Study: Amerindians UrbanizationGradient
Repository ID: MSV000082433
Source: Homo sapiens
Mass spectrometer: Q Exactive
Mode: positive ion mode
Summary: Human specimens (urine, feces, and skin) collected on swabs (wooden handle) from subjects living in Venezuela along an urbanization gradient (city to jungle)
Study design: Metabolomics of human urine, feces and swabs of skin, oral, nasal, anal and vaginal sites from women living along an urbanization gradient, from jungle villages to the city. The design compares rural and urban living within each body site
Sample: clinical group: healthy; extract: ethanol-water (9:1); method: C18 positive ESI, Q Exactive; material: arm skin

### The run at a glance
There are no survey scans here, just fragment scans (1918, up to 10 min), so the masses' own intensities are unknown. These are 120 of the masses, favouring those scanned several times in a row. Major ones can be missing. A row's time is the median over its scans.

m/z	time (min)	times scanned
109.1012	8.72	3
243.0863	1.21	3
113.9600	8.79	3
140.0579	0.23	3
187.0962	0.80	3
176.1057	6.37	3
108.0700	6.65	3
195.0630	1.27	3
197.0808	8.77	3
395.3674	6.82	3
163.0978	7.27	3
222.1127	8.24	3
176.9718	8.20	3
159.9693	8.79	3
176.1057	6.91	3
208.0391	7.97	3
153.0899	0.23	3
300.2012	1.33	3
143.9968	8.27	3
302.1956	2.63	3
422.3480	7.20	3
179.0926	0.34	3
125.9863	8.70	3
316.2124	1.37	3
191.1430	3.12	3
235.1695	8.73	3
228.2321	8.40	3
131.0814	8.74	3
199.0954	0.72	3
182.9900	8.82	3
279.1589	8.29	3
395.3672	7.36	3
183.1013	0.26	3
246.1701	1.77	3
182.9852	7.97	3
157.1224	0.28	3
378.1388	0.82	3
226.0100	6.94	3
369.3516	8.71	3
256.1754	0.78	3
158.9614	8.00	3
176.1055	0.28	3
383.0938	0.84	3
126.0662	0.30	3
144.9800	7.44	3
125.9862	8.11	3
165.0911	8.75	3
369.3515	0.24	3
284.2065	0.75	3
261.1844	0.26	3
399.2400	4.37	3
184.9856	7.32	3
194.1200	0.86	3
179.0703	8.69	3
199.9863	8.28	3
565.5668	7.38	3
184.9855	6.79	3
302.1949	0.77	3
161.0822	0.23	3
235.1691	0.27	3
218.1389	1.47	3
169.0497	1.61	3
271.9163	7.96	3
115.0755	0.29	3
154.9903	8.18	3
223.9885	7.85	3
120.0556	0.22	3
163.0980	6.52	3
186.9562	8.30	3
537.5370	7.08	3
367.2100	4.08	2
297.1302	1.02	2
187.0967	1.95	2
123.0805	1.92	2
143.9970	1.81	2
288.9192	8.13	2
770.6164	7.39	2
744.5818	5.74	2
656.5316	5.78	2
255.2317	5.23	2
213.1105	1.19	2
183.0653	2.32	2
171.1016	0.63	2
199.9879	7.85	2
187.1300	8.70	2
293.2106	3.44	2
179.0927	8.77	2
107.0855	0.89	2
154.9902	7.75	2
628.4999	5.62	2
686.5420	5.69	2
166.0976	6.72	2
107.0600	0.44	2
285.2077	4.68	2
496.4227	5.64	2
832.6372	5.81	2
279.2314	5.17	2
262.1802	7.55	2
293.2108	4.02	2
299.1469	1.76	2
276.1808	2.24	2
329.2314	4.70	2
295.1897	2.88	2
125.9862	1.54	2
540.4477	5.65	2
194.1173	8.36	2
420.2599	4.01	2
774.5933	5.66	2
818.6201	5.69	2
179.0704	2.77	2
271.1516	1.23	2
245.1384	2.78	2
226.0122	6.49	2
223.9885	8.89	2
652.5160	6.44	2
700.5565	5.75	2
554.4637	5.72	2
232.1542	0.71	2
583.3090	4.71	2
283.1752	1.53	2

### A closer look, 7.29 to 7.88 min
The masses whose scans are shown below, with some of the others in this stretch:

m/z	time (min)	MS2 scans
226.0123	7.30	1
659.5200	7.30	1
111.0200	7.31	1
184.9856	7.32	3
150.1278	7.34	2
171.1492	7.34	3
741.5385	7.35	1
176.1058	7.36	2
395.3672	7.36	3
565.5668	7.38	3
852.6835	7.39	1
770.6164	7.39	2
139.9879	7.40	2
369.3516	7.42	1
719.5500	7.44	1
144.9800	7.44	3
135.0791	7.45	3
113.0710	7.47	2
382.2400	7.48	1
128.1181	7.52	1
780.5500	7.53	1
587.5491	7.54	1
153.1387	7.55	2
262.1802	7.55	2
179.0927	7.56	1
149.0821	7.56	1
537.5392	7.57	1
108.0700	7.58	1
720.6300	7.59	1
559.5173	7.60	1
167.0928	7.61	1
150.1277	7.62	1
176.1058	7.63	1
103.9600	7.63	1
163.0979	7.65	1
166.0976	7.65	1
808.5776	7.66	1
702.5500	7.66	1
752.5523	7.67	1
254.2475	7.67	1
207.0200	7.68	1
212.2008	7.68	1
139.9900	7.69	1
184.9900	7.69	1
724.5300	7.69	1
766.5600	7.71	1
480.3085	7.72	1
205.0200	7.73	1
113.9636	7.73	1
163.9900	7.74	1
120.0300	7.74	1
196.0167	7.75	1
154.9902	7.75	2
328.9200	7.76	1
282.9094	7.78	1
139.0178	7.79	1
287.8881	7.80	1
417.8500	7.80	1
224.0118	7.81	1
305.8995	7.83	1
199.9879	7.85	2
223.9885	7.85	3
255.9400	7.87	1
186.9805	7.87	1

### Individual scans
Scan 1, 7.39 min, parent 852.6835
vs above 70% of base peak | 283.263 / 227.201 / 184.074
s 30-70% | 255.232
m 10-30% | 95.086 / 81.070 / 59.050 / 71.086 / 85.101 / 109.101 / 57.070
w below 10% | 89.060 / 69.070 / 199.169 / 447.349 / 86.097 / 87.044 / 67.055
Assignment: Fragments: 283.263 C18H35O2+, 255.232 C16H31O2+, 227.201 C14H27O2+, 184.074 C5H15NO4P+. Level 3: PC O-42:4 | C50H94NO7P | [M+H]+. Only the total of carbons and double bonds is known.

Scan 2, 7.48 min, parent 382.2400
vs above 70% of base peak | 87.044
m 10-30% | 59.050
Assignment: Small ions: 87.044 C4H7O2+, 59.050 C3H7O+. Tentative formulas, best first: C21H36NO3S+, score 0.11. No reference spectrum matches.

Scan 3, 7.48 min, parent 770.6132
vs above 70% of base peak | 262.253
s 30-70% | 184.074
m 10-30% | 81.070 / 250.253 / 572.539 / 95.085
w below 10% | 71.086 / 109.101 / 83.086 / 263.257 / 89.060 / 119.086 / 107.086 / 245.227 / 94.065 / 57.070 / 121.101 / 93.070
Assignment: Small ions: 109.101 C8H13+, 95.085 C7H11+, 83.086 C6H11+, 81.070 C6H9+, 71.086 C5H11+. Formula: undetermined. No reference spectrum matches.

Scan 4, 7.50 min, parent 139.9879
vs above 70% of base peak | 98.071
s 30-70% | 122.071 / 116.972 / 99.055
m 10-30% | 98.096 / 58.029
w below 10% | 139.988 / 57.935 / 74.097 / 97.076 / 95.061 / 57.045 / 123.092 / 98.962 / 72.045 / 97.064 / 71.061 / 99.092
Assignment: Likely inorganic or metal-containing ion. A better scan would help confirm this.

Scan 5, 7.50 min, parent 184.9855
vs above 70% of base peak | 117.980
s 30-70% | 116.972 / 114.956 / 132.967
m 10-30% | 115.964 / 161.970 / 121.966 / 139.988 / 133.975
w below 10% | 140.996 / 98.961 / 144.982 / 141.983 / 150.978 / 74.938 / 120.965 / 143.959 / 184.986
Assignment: Likely inorganic or metal-containing ion.

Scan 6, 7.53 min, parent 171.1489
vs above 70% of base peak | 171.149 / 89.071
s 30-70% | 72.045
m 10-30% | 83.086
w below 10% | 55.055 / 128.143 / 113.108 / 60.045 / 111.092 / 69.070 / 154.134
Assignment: Peaks explained: 89.071 C3H9N2O+, 83.086 C6H11+, 72.045 C3H6NO+, 55.055 C4H7+. Likely formula C9H18N2O ([M+H]+, ion C9H19N2O+).
Possible structures for C9H18N2O [M+H]+ (probability):
- 3-Cyclohexyl-1,1-dimethylurea, CN(C)C(=O)NC1CCCCC1, p=0.28
- something else, p=0.72

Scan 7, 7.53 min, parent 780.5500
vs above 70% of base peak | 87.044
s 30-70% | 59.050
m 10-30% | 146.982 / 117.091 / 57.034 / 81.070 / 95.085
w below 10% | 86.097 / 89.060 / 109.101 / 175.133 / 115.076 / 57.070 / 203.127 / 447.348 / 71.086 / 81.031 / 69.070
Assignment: Best ion formula, uncertain: C42H80NNaO8P+.

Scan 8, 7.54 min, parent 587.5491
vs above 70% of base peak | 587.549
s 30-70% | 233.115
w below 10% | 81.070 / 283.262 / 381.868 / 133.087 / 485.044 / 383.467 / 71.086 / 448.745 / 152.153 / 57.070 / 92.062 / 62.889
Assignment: Best ion formula, uncertain: C36H72N2NaO2+. Another ion of the same compound would help confirm this.

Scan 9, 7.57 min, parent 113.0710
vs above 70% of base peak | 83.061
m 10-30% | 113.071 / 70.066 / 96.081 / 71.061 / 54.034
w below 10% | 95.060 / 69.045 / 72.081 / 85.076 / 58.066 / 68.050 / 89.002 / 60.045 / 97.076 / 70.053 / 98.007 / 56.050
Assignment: Precursor loses CH2O to 83.061, C2H2O to 71.061, HNCO to 70.066. Fragments: 83.061 C4H7N2+, 71.061 C3H7N2+, 70.066 C4H8N+, 54.034 C3H4N+. Likely formula C5H8N2O ([M+H]+, ion C5H9N2O+).

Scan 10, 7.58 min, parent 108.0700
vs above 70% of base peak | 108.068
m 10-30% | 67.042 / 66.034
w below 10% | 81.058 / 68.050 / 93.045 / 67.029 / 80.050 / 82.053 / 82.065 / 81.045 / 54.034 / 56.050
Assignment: Small ions: 93.045 C5H5N2+, 80.050 C5H6N+, 68.050 C4H6N+, 67.029 C3H3N2+, 66.034 C4H4N+. Formula: undetermined. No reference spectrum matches.

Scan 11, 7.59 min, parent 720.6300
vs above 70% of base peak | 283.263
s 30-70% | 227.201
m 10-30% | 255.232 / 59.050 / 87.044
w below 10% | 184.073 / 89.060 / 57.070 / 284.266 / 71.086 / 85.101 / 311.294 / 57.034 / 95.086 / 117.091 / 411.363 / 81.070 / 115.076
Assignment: Tentative formulas, best first: C48H82NO3+, score 0.65. Top candidate: [M+NH4]+ of C48H78O3. Under C48H82NO3+: fragment formulas: 283.263 C18H35O2+, 227.201 C14H27O2+. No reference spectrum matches.

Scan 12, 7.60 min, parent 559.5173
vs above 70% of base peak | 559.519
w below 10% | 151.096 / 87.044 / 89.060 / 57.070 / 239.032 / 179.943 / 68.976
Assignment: Tentatively N-[2-(hexadecanoylamino)ethyl]hexadecanamide, CCCCCCCCCCCCCCCC(=O)NCCNC(=O)CCCCCCCCCCCCCCC or a related isomer (C34H68N2O2, [M+Na]+). Class: Fatty Acyls. Another ion of the same compound would help confirm this.

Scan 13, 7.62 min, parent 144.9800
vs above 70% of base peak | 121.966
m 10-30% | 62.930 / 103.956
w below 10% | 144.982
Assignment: Likely inorganic or metal-containing ion. A better scan would help confirm this.

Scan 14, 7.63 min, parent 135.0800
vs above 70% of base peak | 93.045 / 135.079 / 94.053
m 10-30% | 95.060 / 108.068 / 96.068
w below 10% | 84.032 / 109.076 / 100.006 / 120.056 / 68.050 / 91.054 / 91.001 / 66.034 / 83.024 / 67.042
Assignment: Precursor loses HCN to 108.068. Small ions: 95.060 C5H7N2+, 93.045 C5H5N2+. Formula: undetermined. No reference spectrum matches.

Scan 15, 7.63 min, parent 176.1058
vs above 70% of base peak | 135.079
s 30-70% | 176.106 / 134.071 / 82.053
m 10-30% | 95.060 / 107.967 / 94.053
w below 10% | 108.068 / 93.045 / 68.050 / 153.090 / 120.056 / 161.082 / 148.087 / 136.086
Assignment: Small ions: 134.071 C7H8N3+, 68.050 C4H6N+. Formula: undetermined. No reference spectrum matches.

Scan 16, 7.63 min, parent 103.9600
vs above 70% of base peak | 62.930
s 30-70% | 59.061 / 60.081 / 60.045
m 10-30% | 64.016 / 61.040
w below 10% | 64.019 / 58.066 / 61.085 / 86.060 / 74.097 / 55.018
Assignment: Likely inorganic or metal-containing ion. A better scan would help confirm this.

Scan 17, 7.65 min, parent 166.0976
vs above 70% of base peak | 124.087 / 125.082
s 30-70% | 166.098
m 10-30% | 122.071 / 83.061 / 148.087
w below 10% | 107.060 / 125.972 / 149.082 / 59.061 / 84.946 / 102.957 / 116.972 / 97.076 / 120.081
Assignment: Precursor loses H2O to 148.087, C2H2O to 124.087. Peaks explained: 124.087 C6H10N3+, 122.071 C6H8N3+, 83.061 C4H7N2+. Likely formula C8H11N3O ([M+H]+, ion C8H12N3O+).
Possible structures for C8H11N3O [M+H]+ (probability):
- N-(2,5-dimethylpyrimidin-4-yl)acetamide, CC(=O)Nc1nc(C)ncc1C (in silico), p=0.09
- CC(=O)Nc1cnc(C)nc1C (in silico), p=0.04
- CC(=O)Nc1nc(C)cnc1C (in silico), p=0.04
- something else, p=0.83

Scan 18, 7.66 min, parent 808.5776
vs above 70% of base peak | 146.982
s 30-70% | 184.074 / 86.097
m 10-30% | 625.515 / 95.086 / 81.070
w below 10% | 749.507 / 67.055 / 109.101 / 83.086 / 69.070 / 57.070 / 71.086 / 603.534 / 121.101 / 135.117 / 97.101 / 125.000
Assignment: Fragments: 146.982 C2H5NaO4P+, 95.086 C7H11+, 86.097 C5H12N+, 81.070 C6H9+. Best ion formula, uncertain: C44H84NNaO8P+.

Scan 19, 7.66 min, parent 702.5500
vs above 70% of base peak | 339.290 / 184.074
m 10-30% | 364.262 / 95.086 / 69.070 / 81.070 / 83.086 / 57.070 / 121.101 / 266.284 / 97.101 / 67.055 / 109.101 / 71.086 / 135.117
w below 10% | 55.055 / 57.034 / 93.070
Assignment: Small ions: 95.086 C7H11+, 83.086 C6H11+, 81.070 C6H9+, 69.070 C5H9+, 57.070 C4H9+. Formula: undetermined. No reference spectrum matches.

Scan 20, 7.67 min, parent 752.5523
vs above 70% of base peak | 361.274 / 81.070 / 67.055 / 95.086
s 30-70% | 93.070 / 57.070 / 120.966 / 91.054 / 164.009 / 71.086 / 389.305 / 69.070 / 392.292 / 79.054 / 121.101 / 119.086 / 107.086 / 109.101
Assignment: Tentatively the lipid PE O-36:3 (C41H78NO7P, [M+Na]+). What was isolated is the M+2 isotope of that ion.

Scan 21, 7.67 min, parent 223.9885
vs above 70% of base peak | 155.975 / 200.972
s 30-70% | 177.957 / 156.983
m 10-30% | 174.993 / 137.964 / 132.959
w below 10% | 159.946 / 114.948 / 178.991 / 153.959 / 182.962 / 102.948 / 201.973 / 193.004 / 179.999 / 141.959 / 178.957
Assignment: Likely inorganic or metal-containing ion.

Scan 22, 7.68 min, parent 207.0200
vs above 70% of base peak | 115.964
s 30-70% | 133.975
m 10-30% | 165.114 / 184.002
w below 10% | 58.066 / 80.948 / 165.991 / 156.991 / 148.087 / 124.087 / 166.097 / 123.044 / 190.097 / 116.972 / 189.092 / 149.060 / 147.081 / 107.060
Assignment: Likely inorganic or metal-containing ion. A better scan would help confirm this.

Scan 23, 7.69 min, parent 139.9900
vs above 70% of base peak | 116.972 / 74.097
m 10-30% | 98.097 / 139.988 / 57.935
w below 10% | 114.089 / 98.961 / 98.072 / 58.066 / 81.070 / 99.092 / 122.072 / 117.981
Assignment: Likely inorganic or metal-containing ion. A better scan would help confirm this.

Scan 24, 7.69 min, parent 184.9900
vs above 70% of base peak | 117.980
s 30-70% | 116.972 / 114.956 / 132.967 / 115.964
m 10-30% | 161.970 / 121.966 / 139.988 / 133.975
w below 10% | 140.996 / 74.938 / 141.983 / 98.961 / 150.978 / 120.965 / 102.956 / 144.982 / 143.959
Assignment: Likely inorganic or metal-containing ion.

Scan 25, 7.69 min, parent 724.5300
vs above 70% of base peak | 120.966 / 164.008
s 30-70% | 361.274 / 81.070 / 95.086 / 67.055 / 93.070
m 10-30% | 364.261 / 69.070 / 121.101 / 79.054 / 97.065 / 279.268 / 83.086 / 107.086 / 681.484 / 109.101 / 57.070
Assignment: Best ion formula, uncertain: C41H75NO7P+. A better scan would help confirm this.

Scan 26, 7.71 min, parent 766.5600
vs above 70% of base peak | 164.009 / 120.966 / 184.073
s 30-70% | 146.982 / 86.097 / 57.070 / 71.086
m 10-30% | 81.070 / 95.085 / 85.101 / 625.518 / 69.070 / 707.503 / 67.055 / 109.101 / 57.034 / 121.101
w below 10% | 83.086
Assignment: Small ions: 95.085 C7H11+, 86.097 C5H12N+, 81.070 C6H9+, 71.086 C5H11+, 57.070 C4H9+. Formula: undetermined. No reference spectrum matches.

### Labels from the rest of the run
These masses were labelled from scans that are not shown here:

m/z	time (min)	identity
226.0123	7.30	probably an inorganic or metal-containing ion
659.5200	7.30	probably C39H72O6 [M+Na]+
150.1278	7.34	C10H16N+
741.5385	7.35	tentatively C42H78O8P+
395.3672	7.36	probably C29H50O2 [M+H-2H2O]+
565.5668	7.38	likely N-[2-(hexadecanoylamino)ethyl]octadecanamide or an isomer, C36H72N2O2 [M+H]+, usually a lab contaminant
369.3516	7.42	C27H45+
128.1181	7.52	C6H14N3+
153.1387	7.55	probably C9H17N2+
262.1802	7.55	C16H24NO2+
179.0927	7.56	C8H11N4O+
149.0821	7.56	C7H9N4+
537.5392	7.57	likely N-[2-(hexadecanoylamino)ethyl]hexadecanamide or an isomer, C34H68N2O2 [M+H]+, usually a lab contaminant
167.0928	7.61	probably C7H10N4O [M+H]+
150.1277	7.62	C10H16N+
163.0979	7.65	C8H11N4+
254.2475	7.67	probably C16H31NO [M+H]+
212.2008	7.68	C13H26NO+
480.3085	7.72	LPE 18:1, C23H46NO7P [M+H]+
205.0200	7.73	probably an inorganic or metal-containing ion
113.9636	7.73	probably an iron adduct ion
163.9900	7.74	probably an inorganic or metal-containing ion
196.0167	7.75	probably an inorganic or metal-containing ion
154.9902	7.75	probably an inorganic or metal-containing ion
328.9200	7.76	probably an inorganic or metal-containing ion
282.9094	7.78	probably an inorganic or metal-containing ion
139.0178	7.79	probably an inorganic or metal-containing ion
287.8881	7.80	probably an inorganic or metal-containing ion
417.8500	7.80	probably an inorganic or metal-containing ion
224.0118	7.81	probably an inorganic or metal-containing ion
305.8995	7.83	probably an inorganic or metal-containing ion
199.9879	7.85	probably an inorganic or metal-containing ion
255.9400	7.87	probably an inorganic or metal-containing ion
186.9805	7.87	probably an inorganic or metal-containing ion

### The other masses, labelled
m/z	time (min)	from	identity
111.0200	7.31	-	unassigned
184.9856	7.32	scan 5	probably an inorganic or metal-containing ion
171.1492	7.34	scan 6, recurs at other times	probably C9H18N2O [M+H]+ (perhaps background, or a peak's tail)
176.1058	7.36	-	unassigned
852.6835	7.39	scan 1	PC O-42:4, C50H94NO7P [M+H]+
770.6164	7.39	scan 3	unassigned
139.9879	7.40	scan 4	probably an inorganic or metal-containing ion
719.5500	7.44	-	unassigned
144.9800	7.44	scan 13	probably an inorganic or metal-containing ion
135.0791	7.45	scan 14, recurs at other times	unassigned (perhaps background, or a peak's tail)
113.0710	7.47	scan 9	probably C5H8N2O [M+H]+
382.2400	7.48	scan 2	unassigned
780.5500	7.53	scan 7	tentatively C42H80NNaO8P+
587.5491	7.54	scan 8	tentatively C36H72N2NaO2+
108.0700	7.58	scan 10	unassigned
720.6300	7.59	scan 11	unassigned
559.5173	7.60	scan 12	tentatively N-[2-(hexadecanoylamino)ethyl]hexadecanamide or an isomer, C34H68N2O2 [M+Na]+, usually a lab contaminant
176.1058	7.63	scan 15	unassigned
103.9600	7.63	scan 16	probably an inorganic or metal-containing ion
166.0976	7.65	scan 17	probably C8H11N3O [M+H]+
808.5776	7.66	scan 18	tentatively C44H84NNaO8P+
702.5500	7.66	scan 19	unassigned
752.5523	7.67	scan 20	perhaps an isotope peak of C41H78NNaO7P+
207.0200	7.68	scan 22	probably an inorganic or metal-containing ion
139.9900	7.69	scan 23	probably an inorganic or metal-containing ion
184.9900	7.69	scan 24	probably an inorganic or metal-containing ion
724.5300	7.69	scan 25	tentatively C41H75NO7P+
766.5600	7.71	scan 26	unassigned
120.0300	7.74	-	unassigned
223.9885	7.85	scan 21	probably an inorganic or metal-containing ion